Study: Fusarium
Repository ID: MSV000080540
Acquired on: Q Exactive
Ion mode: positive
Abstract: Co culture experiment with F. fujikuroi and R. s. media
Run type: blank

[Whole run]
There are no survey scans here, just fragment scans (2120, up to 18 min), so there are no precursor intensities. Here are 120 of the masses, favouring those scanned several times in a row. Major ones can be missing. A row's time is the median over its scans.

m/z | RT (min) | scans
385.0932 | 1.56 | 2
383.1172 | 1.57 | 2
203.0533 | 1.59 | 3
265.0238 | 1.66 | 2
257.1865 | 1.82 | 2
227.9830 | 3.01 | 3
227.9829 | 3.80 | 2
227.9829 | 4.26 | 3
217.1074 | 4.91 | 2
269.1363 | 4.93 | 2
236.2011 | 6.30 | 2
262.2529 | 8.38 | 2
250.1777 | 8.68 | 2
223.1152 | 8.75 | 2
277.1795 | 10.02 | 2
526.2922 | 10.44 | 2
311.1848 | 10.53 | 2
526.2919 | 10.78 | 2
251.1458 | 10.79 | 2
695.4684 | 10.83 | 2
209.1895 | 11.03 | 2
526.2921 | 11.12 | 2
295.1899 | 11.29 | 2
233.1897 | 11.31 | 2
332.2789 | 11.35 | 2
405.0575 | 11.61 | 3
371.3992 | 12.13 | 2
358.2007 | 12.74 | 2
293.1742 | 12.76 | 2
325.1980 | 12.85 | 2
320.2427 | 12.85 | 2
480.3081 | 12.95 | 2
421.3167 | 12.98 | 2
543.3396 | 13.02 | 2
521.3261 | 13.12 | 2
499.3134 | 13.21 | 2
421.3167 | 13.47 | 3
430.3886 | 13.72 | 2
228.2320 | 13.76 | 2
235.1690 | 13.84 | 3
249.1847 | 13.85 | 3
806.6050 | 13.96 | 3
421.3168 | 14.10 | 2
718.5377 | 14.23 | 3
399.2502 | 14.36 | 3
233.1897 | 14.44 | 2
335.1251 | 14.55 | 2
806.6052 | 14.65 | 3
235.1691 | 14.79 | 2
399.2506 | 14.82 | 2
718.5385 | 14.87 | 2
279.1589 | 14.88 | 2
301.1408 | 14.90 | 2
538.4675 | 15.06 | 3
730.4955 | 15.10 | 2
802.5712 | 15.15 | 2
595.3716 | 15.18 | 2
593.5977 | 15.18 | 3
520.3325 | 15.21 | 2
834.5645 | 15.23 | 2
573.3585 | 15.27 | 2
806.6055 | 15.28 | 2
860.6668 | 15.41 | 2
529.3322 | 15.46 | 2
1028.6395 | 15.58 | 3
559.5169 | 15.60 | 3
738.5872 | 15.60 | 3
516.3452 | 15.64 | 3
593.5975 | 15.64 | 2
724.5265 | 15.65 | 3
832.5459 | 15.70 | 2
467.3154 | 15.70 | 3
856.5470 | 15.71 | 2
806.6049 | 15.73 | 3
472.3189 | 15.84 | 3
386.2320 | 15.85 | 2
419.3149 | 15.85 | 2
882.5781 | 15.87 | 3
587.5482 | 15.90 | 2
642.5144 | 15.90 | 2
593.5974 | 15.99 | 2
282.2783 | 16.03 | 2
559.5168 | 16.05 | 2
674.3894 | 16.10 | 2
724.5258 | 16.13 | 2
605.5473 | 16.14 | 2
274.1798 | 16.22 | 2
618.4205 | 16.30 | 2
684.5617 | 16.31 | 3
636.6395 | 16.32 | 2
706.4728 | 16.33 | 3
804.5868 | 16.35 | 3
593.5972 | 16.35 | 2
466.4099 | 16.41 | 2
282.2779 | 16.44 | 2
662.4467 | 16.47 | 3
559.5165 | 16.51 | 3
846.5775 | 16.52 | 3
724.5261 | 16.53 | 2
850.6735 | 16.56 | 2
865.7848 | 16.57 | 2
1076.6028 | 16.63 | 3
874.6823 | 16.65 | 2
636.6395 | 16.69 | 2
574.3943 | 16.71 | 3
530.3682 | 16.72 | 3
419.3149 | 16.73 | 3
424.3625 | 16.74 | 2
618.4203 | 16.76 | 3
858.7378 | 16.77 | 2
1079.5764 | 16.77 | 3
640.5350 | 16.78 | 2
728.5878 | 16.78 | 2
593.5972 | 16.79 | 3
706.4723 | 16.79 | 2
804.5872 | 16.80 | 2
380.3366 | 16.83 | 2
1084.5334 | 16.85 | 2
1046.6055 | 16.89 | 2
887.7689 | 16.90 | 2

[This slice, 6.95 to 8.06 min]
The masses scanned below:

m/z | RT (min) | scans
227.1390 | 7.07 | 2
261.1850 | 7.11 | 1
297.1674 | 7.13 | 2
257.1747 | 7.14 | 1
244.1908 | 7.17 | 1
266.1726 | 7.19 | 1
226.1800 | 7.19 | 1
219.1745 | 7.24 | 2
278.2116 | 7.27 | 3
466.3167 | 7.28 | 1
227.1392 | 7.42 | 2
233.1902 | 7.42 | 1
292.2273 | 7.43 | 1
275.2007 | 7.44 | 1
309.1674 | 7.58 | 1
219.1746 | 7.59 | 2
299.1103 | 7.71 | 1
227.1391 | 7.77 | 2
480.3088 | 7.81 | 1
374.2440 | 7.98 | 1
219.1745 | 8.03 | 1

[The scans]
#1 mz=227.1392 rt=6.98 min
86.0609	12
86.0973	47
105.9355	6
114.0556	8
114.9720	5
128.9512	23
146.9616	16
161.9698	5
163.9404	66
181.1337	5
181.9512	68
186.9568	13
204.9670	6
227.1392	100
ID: Ion C11H19N2O3+, likely [M+H]+ of C11H18N2O3; structure open. Much of the strong signal is not assigned to this ion.

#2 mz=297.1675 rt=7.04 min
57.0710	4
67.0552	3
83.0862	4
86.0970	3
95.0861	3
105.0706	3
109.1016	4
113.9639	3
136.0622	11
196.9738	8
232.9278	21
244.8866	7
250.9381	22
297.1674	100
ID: Small ions: 136.0622 C5H6N5+, 109.1016 C8H13+, 105.0706 C8H9+, 95.0861 C7H11+, 86.0970 C5H12N+, 83.0862 C6H11+, 67.0552 C5H7+. No formula scored well. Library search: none.

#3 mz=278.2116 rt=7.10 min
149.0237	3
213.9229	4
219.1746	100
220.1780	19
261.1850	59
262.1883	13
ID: Ion formula probably C17H28NO2+.
Annotated peaks:
m/z 219.1746 C15H23O+ (C2H5NO lost)
m/z 261.1850 C17H25O2+ (NH3 lost)

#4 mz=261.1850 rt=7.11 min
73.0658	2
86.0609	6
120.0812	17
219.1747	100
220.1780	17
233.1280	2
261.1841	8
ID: Neutral losses: C2H2O to 219.1747. Formula candidates: C17H25O2+ 0.42. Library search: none.

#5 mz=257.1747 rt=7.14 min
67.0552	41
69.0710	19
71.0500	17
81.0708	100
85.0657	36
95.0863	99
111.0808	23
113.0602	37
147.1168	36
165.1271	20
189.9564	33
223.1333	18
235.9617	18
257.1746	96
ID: The ion is C14H25O4+.
Annotated peaks:
m/z 67.0552 C5H7+
m/z 69.0710 C5H9+
m/z 71.0500 C4H7O+
m/z 81.0708 C6H9+
m/z 85.0657 C5H9O+
m/z 95.0863 C7H11+
m/z 111.0808 C7H11O+
m/z 113.0602 C6H9O2+
m/z 147.1168 C11H15+
m/z 165.1271 C11H17O+ (C3H8O3 lost)
m/z 223.1333 C13H19O3+
m/z 257.1746 precursor

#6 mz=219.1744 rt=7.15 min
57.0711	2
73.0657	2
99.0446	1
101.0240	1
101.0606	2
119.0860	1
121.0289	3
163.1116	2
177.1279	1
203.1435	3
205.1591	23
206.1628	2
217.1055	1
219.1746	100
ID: Ion formula probably C15H23O+.
Annotated peaks:
m/z 73.0657 C4H9O+
m/z 119.0860 C9H11+
m/z 163.1116 C11H15O+ (C4H8 lost)
m/z 203.1435 C14H19O+ (CH4 lost)
m/z 205.1591 C14H21O+ (CH2 lost)
m/z 219.1746 precursor

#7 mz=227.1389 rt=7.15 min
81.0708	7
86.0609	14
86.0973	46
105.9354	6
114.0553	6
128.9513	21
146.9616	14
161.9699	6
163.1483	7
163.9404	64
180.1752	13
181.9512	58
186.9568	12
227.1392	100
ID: Ion C11H19N2O3+, likely [M+H]+ of C11H18N2O3; structure open. Much of the strong signal is not assigned to this ion.

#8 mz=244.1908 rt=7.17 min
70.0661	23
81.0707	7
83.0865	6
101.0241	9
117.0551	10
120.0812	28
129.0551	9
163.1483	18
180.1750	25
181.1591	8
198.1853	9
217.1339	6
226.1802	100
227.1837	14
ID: Ion C13H26NO3+, likely [M+H]+ of C13H25NO3; structure open.
Annotated peaks:
m/z 70.0661 C4H8N+
m/z 81.0707 C6H9+
m/z 83.0865 C6H11+
m/z 101.0241 C4H5O3+
m/z 117.0551 C5H9O3+
m/z 120.0812 C8H10N+
m/z 129.0551 C6H9O3+
m/z 163.1483 C12H19+
m/z 180.1750 C12H22N+ (CH2O2 + H2O lost)
m/z 181.1591 C12H21O+ (CH5NO2 lost)
m/z 198.1853 C12H24NO+ (CH2O2 lost)
m/z 226.1802 C13H24NO2+ (H2O lost)

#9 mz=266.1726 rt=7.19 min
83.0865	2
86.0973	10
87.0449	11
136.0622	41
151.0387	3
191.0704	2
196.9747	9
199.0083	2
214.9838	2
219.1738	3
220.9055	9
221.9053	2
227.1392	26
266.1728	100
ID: Comes out with scan 8, and together they fit one molecule, C13H25NO3, as [M+H]+ there and [M+Na]+ here. That would make the ion C13H25NNaO3+.

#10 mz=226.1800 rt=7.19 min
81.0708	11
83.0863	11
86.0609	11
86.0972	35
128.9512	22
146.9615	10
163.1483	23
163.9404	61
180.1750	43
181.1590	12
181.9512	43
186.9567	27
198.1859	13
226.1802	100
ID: Elutes with scan 8, and together they fit one molecule, C13H25NO3, as [M+H]+ there and [M+H-H2O]+ here. That would make the ion C13H24NO2+.
Annotated peaks:
m/z 81.0708 C6H9+
m/z 83.0863 C6H11+
m/z 86.0609 C4H8NO+
m/z 86.0972 C5H12N+
m/z 163.1483 C12H19+ (CH5NO2 lost)
m/z 180.1750 C12H22N+ (CH2O2 lost)
m/z 181.1590 C12H21O+ (CH3NO lost)
m/z 198.1859 C12H24NO+ (CO lost)
m/z 226.1802 precursor

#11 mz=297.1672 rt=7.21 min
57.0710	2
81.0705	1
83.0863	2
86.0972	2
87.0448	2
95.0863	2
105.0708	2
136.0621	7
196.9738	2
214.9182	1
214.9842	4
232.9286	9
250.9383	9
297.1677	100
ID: Small ions: 105.0708 C8H9+, 95.0863 C7H11+, 87.0448 C4H7O2+, 86.0972 C5H12N+, 83.0863 C6H11+, 81.0705 C6H9+. No formula scored well. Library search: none.

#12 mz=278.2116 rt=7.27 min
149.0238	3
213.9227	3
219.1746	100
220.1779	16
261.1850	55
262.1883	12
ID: Ion formula probably C17H28NO2+.
Annotated peaks:
m/z 219.1746 C15H23O+ (C2H5NO lost)
m/z 261.1850 C17H25O2+ (NH3 lost)

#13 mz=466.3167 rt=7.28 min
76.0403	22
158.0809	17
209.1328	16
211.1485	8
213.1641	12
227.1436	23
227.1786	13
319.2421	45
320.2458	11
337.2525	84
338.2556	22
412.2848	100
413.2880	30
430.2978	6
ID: Tentative: glycocholic acid (C26H43NO6, [M+H]+), C1(O)CC2C(C(O)CC3CC(O)CCC32C)C2CCC(C(C)CCC(=O)NCC(=O)O)C12C, or a close isomer.
Annotated peaks:
m/z 76.0403 C2H6NO2+
m/z 158.0809 C7H12NO3+
m/z 209.1328 C16H17+
m/z 213.1641 C16H21+
m/z 227.1436 C16H19O+
m/z 319.2421 C24H31+
m/z 337.2525 C24H33O+
m/z 412.2848 C26H38NO3+ (3 H2O lost)
m/z 430.2978 C26H40NO4+ (2 H2O lost)

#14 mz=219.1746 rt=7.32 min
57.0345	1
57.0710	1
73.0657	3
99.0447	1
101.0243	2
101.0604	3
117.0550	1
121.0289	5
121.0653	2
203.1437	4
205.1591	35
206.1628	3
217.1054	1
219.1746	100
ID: Ion formula probably C15H23O+.
Annotated peaks:
m/z 73.0657 C4H9O+
m/z 121.0653 C8H9O+ (C7H14 lost)
m/z 203.1437 C14H19O+ (CH4 lost)
m/z 205.1591 C14H21O+ (CH2 lost)
m/z 219.1746 precursor

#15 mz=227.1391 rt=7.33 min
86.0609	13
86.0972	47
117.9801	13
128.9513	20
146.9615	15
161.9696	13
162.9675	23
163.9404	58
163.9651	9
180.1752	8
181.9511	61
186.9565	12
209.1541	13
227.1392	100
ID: Ion C11H19N2O3+, likely [M+H]+ of C11H18N2O3; structure open. Much of the strong signal is not assigned to this ion.

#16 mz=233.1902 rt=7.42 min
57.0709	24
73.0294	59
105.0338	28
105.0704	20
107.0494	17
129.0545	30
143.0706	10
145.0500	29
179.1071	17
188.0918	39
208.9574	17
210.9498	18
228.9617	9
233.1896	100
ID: Ion formula probably C16H25O+. This spectrum alone may not be enough to confirm it. Much of the strong signal is not assigned to this ion.

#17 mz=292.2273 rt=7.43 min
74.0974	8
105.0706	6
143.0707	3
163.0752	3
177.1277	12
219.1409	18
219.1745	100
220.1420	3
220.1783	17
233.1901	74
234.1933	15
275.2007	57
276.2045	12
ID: The ion is C18H30NO2+.
Annotated peaks:
m/z 74.0974 C4H12N+
m/z 105.0706 C8H9+
m/z 177.1277 C12H17O+
m/z 219.1745 C15H23O+ (C3H7NO lost)
m/z 233.1901 C16H25O+ (C2H5NO lost)
m/z 275.2007 C18H27O2+ (NH3 lost)

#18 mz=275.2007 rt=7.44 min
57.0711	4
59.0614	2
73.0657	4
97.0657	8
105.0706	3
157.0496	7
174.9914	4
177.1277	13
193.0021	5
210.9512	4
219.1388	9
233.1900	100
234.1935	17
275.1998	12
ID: The ion is C18H27O2+.
Annotated peaks:
m/z 73.0657 C4H9O+
m/z 97.0657 C6H9O+
m/z 177.1277 C12H17O+ (C6H10O lost)
m/z 219.1388 C14H19O2+ (C4H8 lost)
m/z 233.1900 C16H25O+ (C2H2O lost)
m/z 275.1998 precursor

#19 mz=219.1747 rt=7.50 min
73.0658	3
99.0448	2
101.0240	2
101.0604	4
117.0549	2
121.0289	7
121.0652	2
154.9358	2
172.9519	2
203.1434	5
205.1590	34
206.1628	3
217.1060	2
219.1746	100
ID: Ion formula probably C15H23O+.
Annotated peaks:
m/z 73.0658 C4H9O+
m/z 121.0652 C8H9O+ (C7H14 lost)
m/z 203.1434 C14H19O+ (CH4 lost)
m/z 205.1590 C14H21O+ (CH2 lost)
m/z 219.1746 precursor

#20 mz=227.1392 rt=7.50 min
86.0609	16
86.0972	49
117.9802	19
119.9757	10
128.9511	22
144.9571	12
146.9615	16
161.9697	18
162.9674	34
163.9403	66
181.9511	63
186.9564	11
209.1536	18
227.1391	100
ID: Ion C11H19N2O3+, likely [M+H]+ of C11H18N2O3; structure open. Much of the strong signal is not assigned to this ion.

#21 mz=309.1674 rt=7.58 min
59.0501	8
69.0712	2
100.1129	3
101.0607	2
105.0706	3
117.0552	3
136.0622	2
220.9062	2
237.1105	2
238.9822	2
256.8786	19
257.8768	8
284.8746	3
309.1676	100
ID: Small ions: 136.0622 C5H6N5+, 117.0552 C5H9O3+, 105.0706 C8H9+, 101.0607 C5H9O2+, 100.1129 C6H14N+, 59.0501 C3H7O+. No formula scored well. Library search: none.

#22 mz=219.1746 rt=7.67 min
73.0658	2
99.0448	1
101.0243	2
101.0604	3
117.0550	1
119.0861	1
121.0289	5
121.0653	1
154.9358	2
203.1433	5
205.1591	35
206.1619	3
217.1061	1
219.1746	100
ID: Ion formula probably C15H23O+.
Annotated peaks:
m/z 73.0658 C4H9O+
m/z 121.0653 C8H9O+ (C7H14 lost)
m/z 203.1433 C14H19O+ (CH4 lost)
m/z 205.1591 C14H21O+ (CH2 lost)
m/z 219.1746 precursor

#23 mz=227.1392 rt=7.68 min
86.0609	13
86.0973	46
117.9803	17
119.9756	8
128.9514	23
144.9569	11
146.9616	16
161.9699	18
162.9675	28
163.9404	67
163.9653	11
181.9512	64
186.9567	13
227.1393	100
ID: Ion C11H19N2O3+, likely [M+H]+ of C11H18N2O3; structure open. Much of the strong signal is not assigned to this ion.

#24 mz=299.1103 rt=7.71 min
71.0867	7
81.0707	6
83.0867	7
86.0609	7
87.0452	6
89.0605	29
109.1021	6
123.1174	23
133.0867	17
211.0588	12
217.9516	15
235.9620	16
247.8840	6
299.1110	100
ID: Ion C12H20NaO7+, likely [M+Na]+ of C12H20O7; structure open. This ion alone may not settle the call.
Annotated peaks:
m/z 71.0867 C5H11+
m/z 81.0707 C6H9+
m/z 83.0867 C6H11+
m/z 87.0452 C4H7O2+
m/z 89.0605 C4H9O2+
m/z 109.1021 C8H13+
m/z 123.1174 C9H15+
m/z 133.0867 C6H13O3+
m/z 211.0588 C8H12NaO5+ (C4H8O2 lost)
m/z 299.1110 precursor

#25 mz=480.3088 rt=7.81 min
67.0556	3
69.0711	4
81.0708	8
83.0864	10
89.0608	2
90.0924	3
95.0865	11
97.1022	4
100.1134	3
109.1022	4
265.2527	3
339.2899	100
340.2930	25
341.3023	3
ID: lysophosphatidylethanolamine; LPE 18:1; C23H46NO7P; [M+H]+.
Annotated peaks:
m/z 81.0708 C6H9+
m/z 83.0864 C6H11+
m/z 95.0865 C7H11+
m/z 97.1022 C7H13+
m/z 339.2899 C21H39O3+

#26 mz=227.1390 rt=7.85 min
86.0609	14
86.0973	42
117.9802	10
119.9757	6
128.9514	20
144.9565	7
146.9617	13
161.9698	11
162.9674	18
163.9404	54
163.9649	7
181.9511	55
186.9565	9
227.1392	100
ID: Ion C11H19N2O3+, likely [M+H]+ of C11H18N2O3; structure open. Much of the strong signal is not assigned to this ion.

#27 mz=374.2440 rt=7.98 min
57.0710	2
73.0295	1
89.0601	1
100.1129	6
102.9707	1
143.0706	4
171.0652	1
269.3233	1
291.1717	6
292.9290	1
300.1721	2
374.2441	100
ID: Formula candidates: C21H32N3O3+ 0.76. Top candidate: [M+H]+ of C21H31N3O3. Under C21H32N3O3+: assigned product ions: 300.1721 C17H22N3O2+, 291.1717 C16H23N2O3+, 143.0706 C7H11O3+, 100.1129 C6H14N+, 73.0295 C3H5O2+, 57.0710 C4H9+. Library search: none.

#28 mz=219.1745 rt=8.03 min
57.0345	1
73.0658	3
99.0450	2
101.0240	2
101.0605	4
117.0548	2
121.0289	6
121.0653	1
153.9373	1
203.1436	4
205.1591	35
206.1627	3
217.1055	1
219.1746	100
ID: Ion formula probably C15H23O+.
Annotated peaks:
m/z 73.0658 C4H9O+
m/z 121.0653 C8H9O+ (C7H14 lost)
m/z 203.1436 C14H19O+ (CH4 lost)
m/z 205.1591 C14H21O+ (CH2 lost)
m/z 219.1746 precursor

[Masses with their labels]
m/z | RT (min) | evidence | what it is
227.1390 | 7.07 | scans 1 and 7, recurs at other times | probably C11H18N2O3 [M+H]+ (the spectrum may be mixed) (perhaps background, or a peak's tail)
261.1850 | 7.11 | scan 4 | unlabelled
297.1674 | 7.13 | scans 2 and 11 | unlabelled
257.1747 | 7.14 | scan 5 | C14H25O4+
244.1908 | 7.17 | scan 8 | probably C13H25NO3 [M+H]+
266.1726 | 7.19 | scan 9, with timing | probably [M+Na]+ of the molecule that gives 244.1908 (C13H25NO3)
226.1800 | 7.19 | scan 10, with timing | probably [M+H-H2O]+ of the molecule that gives 244.1908 (C13H25NO3)
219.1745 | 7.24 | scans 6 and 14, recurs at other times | tentatively C15H23O+ (perhaps background, or a peak's tail)
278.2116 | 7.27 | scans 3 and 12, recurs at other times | tentatively C17H28NO2+ (perhaps background, or a peak's tail)
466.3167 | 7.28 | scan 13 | tentatively glycocholic acid or an isomer, C26H43NO6 [M+H]+
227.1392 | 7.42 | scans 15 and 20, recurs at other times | probably C11H18N2O3 [M+H]+ (the spectrum may be mixed) (perhaps background, or a peak's tail)
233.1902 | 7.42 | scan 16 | tentatively C16H25O+ (the spectrum may be mixed)
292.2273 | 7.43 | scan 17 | C18H30NO2+
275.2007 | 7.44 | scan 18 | C18H27O2+
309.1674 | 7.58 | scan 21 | unlabelled
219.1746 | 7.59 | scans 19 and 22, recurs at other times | tentatively C15H23O+ (perhaps background, or a peak's tail)
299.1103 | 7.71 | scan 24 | probably C12H20O7 [M+Na]+
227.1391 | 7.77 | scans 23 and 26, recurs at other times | probably C11H18N2O3 [M+H]+ (the spectrum may be mixed) (perhaps background, or a peak's tail)
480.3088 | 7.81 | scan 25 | LPE 18:1, C23H46NO7P [M+H]+
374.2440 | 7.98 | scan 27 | unlabelled
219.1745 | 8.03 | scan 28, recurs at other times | tentatively C15H23O+ (perhaps background, or a peak's tail)

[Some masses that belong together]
- At 7.17 min, 3 masses probably come from one molecule, C13H25NO3: 244.1908 [M+H]+, 266.1726 [M+Na]+ and 226.1800 [M+H-H2O]+.